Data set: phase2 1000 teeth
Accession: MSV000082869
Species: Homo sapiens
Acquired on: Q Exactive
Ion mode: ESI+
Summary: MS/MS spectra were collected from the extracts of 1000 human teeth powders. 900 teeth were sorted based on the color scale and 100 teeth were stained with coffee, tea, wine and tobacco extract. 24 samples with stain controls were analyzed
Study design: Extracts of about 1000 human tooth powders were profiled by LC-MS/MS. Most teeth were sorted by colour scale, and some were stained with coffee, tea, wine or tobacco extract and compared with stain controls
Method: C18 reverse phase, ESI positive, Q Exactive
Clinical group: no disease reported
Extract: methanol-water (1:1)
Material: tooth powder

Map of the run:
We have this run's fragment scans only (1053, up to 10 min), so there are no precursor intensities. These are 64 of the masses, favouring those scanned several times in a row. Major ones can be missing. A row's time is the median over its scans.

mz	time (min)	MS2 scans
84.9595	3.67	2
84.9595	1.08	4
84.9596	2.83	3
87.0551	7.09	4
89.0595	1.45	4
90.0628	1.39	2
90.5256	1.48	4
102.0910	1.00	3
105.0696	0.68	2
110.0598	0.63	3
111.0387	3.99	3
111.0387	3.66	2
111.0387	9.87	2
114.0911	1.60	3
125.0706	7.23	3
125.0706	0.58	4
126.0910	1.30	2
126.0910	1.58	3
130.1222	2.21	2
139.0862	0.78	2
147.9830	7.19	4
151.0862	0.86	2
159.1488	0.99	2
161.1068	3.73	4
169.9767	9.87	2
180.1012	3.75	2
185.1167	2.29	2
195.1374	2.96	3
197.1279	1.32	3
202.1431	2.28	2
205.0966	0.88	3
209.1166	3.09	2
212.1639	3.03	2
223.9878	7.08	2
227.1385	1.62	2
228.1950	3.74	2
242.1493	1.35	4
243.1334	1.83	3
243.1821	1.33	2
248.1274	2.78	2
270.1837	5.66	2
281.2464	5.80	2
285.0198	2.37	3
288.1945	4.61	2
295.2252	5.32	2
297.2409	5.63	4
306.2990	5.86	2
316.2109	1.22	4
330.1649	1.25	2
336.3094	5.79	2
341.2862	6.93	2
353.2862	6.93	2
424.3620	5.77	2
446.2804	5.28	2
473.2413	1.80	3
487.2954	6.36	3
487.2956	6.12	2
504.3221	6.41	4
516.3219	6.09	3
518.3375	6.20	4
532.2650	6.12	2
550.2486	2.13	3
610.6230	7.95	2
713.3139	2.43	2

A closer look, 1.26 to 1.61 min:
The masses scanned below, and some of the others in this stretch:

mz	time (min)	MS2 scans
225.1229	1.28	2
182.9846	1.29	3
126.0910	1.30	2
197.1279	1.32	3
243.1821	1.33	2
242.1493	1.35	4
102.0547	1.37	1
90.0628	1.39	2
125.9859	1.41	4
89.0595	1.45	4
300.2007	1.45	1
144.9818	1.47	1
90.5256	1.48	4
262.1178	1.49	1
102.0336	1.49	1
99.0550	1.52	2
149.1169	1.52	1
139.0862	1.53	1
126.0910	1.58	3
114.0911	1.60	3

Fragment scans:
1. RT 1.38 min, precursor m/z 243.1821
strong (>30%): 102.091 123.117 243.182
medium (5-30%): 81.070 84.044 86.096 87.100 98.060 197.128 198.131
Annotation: By mass alone: 123.117 C9H15+, 102.091 C5H12NO+, 98.060 C5H8NO+, 86.096 C5H12N+, 84.044 C4H6NO+, 81.070 C6H9+.

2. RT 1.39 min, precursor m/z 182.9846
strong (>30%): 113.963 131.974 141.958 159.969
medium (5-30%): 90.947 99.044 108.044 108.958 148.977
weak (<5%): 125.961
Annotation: Probably not a sample metabolite as such: iron adduct ion, FeC5H7N2O2+. (p = 0.91)

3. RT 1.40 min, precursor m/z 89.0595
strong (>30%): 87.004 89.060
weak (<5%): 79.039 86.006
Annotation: Ion formula C4H9O2+; adduct and structure open. A better scan would help confirm this.

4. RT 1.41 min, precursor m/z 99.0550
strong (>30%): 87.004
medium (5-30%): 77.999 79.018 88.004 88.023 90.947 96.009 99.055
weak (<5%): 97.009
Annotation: Ion formula C4H7N2O+; adduct and structure open. A better scan would help confirm this. Much of the strong signal is not assigned to this ion.

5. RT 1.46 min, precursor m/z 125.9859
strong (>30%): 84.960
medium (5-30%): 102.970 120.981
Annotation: Probably not a sample metabolite as such: calcium adduct ion, CaC3H4NO2+. (p = 0.65)

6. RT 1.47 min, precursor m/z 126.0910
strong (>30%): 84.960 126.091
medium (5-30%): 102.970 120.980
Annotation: Ion formula C7H12NO+; adduct and structure open. A better scan would help confirm this. Much of the strong signal is not assigned to this ion.

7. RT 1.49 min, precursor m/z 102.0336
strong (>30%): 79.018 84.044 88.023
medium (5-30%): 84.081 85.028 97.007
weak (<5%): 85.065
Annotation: Unknown.

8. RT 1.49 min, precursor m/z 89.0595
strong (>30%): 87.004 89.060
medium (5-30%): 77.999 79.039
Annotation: Tentative composition C4H9O2+. A better scan would help confirm this.

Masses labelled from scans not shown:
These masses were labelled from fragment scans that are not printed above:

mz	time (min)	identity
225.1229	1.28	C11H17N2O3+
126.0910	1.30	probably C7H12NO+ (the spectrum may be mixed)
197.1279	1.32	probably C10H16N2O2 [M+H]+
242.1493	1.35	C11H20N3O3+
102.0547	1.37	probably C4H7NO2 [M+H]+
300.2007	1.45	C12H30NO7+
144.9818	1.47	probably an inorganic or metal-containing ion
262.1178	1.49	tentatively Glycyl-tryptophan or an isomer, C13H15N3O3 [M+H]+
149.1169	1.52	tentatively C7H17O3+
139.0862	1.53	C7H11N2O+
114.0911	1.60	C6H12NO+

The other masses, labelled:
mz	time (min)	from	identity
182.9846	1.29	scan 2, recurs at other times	probably an iron adduct ion (perhaps background, or a peak's tail)
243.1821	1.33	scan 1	unknown
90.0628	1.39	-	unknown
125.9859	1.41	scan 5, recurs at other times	probably a calcium adduct ion (perhaps background, or a peak's tail)
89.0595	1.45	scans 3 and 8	probably C4H9O2+
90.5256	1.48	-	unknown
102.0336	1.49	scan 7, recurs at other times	unknown (perhaps background, or a peak's tail)
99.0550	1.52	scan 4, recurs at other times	probably C4H7N2O+ (the spectrum may be mixed) (perhaps background, or a peak's tail)
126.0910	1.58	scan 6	probably C7H12NO+ (the spectrum may be mixed)